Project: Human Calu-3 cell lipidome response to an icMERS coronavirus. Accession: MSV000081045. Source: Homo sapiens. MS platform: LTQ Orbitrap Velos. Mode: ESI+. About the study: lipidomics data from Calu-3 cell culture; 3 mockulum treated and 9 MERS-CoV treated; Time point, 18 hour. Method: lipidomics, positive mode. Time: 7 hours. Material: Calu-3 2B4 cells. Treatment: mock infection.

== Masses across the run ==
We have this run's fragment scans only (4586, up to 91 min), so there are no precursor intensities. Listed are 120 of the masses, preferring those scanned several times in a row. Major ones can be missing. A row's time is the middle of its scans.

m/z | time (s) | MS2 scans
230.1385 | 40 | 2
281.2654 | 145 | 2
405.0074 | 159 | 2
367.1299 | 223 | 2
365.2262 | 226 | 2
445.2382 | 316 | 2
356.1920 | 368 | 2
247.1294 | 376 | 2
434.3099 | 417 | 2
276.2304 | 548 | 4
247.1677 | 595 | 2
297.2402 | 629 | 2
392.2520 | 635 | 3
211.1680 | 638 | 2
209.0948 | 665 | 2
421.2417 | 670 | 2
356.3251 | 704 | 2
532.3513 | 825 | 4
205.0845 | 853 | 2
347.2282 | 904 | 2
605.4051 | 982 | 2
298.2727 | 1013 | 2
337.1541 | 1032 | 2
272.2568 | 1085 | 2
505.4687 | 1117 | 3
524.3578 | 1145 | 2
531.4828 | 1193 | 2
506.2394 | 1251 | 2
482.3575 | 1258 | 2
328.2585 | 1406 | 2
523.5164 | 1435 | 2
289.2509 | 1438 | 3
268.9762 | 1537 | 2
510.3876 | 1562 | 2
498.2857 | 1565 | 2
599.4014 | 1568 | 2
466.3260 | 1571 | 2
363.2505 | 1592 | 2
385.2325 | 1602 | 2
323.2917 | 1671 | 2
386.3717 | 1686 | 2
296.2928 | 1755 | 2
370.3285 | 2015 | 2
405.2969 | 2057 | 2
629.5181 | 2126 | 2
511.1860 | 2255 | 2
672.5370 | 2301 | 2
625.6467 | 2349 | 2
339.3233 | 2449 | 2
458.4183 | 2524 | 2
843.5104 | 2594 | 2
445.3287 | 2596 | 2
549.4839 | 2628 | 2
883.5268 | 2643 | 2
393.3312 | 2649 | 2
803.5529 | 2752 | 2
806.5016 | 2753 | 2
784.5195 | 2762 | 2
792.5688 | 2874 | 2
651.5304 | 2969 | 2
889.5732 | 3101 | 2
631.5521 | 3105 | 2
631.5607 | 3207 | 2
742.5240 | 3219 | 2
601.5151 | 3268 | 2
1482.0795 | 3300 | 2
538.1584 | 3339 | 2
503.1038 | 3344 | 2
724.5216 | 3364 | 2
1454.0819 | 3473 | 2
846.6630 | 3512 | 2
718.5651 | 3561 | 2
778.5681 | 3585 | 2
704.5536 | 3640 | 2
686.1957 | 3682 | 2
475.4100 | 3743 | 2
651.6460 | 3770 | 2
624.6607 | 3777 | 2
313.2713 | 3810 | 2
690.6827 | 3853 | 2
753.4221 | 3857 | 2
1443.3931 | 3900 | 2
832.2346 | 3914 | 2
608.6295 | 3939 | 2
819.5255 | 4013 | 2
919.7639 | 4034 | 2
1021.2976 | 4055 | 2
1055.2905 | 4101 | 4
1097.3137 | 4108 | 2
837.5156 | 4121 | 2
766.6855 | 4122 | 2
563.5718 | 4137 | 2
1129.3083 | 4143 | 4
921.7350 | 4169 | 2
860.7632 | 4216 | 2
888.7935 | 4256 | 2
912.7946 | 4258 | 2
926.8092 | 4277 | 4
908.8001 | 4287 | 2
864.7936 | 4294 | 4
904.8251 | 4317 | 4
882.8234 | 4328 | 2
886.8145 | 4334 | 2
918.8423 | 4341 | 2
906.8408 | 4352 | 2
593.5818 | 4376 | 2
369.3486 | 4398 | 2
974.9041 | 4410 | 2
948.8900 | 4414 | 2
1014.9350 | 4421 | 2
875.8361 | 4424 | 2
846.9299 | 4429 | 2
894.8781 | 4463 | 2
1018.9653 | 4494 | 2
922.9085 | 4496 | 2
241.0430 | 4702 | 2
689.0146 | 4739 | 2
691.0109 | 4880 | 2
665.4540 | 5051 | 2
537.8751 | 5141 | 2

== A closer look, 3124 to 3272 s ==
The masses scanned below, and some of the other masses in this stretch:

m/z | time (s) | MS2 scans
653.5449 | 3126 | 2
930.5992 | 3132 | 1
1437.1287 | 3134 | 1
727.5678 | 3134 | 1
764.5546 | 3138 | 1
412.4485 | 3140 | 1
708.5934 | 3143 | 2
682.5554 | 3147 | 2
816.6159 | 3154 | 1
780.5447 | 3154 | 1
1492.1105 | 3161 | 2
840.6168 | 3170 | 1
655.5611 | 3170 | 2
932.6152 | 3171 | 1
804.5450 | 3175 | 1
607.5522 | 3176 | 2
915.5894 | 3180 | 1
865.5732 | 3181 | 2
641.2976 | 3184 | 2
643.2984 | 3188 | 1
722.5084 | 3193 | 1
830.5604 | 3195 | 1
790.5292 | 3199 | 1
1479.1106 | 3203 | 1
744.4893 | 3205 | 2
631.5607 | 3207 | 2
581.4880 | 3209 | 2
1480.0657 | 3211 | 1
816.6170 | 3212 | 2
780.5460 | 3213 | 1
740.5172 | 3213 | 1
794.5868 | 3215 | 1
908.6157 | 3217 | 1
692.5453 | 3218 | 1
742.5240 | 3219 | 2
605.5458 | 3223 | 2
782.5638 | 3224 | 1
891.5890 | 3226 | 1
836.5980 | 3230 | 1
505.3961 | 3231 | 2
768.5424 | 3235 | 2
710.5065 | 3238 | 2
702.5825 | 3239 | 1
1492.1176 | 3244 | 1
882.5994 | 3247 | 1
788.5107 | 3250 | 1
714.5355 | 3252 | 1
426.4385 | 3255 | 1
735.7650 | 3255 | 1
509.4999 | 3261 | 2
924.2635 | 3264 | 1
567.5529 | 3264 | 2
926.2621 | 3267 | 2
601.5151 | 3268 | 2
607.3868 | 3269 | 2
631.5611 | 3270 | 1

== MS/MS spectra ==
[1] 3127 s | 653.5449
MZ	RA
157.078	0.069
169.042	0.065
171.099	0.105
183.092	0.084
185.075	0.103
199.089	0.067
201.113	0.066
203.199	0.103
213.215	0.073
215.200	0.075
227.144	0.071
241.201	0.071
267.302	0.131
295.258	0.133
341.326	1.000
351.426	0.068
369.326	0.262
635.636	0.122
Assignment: Composition C43H73O4+; not identified further. This scan alone may not settle the call. Some main peaks are unassigned, so the spectrum may be mixed.

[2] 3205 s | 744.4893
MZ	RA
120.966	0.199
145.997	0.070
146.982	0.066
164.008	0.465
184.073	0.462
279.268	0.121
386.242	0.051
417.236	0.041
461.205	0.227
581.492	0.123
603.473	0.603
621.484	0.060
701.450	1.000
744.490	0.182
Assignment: Composition C41H72NNaO7P+; not identified further.

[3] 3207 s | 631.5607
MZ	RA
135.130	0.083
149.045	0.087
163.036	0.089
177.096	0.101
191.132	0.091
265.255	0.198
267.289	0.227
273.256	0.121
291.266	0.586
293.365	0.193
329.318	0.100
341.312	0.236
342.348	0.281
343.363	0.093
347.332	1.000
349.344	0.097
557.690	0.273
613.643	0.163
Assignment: Best ion formula, uncertain: C41H75O4+.

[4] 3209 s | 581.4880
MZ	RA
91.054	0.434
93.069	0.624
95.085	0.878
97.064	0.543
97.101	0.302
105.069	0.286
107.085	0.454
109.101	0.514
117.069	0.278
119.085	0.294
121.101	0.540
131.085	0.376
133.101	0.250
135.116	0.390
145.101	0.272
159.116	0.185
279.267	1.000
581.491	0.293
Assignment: Best ion formula, uncertain: C39H65O3+.

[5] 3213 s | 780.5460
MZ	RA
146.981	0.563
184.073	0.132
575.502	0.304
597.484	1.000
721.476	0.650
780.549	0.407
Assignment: Likely formula C42H80NO8P ([M+Na]+, ion C42H80NNaO8P+).

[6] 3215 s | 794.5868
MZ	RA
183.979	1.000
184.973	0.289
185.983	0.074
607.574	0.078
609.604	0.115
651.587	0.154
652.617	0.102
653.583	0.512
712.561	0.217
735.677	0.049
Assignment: Best ion formula, uncertain: C42H85NO10P+. This scan alone may not settle the call.

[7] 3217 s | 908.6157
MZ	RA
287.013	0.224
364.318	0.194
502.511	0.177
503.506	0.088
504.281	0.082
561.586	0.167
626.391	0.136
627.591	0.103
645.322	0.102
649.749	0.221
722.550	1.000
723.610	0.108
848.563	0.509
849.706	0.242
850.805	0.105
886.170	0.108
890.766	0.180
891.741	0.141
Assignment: Best ion formula, uncertain: C47H91NO13P+.

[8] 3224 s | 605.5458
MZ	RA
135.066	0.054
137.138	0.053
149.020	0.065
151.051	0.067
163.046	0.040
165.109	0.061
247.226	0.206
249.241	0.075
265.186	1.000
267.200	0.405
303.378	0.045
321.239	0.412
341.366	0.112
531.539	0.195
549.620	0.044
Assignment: Composition C39H73O4+; not identified further. This scan alone may not settle the call.

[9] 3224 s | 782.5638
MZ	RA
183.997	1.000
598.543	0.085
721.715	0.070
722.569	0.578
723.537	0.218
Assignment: Best ion formula, uncertain: C44H81NO8P+. Some main peaks are unassigned, so the spectrum may be mixed.

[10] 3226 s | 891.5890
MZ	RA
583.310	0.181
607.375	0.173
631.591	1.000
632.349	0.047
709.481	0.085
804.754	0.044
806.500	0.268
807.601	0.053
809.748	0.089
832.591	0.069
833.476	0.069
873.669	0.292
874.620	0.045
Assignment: Tentatively the lipid PI 38:2 (C47H87O13P, [M+H]+). This ion alone may not settle the call.

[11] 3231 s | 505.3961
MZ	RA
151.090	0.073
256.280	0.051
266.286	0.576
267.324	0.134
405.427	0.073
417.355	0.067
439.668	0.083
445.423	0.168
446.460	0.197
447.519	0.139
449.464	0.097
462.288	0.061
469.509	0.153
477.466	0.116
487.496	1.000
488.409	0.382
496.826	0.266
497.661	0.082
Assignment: Best ion formula, uncertain: C30H53N2O4+. This scan alone may not settle the call.

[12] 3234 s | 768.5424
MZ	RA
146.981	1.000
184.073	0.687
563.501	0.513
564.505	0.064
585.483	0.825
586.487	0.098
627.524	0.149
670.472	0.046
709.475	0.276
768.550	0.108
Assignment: Best ion formula, uncertain: C41H80NNaO8P+. Class: Glycerophospholipids.

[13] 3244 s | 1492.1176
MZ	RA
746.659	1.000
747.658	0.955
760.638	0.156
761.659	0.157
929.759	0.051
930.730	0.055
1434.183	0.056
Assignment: Best ion formula, uncertain: C82H161N2O16P2+. This ion alone may not settle the call. Some main peaks are unassigned, so the spectrum may be mixed.

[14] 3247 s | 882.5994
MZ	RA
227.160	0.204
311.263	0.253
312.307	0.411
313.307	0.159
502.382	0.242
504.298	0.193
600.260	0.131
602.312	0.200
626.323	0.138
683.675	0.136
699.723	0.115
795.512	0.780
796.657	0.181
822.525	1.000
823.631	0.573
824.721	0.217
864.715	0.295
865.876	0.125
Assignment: Best ion formula, uncertain: C45H89NO13P+.

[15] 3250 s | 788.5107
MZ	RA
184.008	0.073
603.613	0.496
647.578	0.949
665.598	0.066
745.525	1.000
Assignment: Best ion formula, uncertain: C43H76NNaO8P+. This scan alone may not settle the call. Some main peaks are unassigned, so the spectrum may be mixed.

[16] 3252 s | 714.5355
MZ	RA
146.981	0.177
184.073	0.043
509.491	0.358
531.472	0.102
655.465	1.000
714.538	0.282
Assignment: Probably PC O-30:0, C38H78NO7P, as [M+Na]+.

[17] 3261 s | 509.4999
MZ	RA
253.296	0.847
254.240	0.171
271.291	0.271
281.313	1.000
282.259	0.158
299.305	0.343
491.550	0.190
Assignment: Composition C32H65N2O2+; not identified further. This scan alone may not settle the call. Some main peaks are unassigned, so the spectrum may be mixed.

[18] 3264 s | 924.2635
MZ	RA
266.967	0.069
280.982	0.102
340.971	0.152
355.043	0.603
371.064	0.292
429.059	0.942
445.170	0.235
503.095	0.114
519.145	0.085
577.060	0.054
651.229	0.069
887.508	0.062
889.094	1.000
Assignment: Reads as siloxane background ion. This scan alone may not settle the call.

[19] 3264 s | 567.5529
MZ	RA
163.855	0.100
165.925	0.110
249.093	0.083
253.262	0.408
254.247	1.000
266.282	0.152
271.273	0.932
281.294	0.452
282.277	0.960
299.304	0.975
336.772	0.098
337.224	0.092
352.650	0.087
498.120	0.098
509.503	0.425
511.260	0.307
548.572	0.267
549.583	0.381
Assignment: Reads as inorganic or metal-containing ion. This scan alone may not settle the call.

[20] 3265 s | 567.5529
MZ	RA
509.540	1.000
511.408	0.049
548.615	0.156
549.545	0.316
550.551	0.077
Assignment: Reads as inorganic or metal-containing ion. This scan alone may not settle the call.

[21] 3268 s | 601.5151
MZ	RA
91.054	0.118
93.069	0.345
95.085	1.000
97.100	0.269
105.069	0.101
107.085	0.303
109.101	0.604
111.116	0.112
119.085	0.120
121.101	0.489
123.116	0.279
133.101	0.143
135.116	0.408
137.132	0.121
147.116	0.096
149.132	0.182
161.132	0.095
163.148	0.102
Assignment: Likely formula C39H70O5 ([M+H-H2O]+, ion C39H69O4+).

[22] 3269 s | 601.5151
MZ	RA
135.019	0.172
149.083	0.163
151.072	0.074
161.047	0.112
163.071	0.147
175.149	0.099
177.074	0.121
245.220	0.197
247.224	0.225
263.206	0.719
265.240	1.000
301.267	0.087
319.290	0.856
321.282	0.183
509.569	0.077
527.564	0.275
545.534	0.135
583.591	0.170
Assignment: Best ion formula, uncertain: C39H69O4+. Some main peaks are unassigned, so the spectrum may be mixed.

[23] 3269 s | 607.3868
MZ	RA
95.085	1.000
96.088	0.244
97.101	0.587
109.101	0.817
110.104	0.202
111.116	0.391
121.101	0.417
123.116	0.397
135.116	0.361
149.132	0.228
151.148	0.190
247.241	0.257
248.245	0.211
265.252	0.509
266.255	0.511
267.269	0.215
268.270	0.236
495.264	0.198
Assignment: Likely formula C38H55O4P ([M+H]+, ion C38H56O4P+). This scan alone may not settle the call.
Ranked candidates for C38H55O4P [M+H]+: CC(C)(C)c1ccc(OP(=O)(Oc2ccc(C(C)(C)C)cc2C(C)(C)C)Oc2ccc(C(C)(C)C)cc2C(C)(C)C)cc1 (in silico): 0.11 | (2-tert-butylphenyl) bis(2,4-ditert-butylphenyl) phosphate, CC(C)(C)c1ccc(OP(=O)(Oc2ccccc2C(C)(C)C)Oc2ccc(C(C)(C)C)cc2C(C)(C)C)c(C(C)(C)C)c1: 0.03 | none of these: 0.86

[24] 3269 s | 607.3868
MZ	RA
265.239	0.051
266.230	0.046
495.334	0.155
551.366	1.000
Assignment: Best ion formula, uncertain: C38H56O4P+. This scan alone may not settle the call.

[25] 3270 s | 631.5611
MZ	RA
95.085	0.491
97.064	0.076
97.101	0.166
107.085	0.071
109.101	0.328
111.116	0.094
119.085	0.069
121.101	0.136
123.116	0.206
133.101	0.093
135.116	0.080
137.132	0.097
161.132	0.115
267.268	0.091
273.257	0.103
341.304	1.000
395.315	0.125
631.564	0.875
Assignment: Likely formula C41H76O5 ([M+H-H2O]+, ion C41H75O4+).

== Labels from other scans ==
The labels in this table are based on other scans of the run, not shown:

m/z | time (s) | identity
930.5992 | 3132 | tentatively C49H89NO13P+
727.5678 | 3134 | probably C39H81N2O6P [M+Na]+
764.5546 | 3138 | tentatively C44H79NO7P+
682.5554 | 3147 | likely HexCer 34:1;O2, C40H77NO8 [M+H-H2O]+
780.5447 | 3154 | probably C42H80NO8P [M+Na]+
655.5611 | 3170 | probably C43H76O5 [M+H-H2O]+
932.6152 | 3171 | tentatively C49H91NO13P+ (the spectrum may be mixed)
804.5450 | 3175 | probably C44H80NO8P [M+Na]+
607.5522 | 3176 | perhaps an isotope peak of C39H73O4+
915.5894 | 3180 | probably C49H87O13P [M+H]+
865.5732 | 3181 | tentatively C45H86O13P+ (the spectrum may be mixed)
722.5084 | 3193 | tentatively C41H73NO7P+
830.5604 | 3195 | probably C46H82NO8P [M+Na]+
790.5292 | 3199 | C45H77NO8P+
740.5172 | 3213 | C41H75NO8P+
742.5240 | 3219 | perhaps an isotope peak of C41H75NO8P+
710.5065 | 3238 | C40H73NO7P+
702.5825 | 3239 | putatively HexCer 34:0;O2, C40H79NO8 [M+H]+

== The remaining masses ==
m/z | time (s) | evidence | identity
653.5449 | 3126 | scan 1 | probably C43H73O4+ (the spectrum may be mixed)
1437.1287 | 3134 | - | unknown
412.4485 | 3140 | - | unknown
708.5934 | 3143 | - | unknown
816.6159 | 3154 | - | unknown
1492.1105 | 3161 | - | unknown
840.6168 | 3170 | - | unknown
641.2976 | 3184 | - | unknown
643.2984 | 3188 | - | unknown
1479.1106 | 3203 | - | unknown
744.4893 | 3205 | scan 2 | C41H72NNaO7P+
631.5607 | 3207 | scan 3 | tentatively C41H75O4+
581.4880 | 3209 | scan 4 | tentatively C39H65O3+
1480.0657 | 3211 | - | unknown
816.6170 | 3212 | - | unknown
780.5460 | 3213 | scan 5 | probably C42H80NO8P [M+Na]+
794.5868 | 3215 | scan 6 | tentatively C42H85NO10P+
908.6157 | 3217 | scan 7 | tentatively C47H91NO13P+
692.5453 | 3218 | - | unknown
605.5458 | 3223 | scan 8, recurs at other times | probably C39H73O4+ (perhaps background, or a peak's tail)
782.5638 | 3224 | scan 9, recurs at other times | tentatively C44H81NO8P+ (the spectrum may be mixed) (perhaps background, or a peak's tail)
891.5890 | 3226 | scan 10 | tentatively PI 38:2, C47H87O13P [M+H]+
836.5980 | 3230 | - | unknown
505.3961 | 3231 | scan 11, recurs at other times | tentatively C30H53N2O4+ (perhaps background, or a peak's tail)
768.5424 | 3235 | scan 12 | tentatively C41H80NNaO8P+
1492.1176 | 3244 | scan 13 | tentatively C82H161N2O16P2+ (the spectrum may be mixed)
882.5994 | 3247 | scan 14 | tentatively C45H89NO13P+
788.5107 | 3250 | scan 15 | tentatively C43H76NNaO8P+ (the spectrum may be mixed)
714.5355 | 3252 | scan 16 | likely PC O-30:0, C38H78NO7P [M+Na]+
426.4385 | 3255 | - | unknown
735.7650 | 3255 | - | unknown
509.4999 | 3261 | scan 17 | probably C32H65N2O2+ (the spectrum may be mixed)
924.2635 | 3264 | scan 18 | probably a siloxane background ion
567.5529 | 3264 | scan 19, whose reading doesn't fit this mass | unknown
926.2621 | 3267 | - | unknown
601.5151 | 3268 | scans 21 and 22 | probably C39H70O5 [M+H-H2O]+
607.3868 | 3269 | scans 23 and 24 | probably C38H55O4P [M+H]+
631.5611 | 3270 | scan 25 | probably C41H76O5 [M+H-H2O]+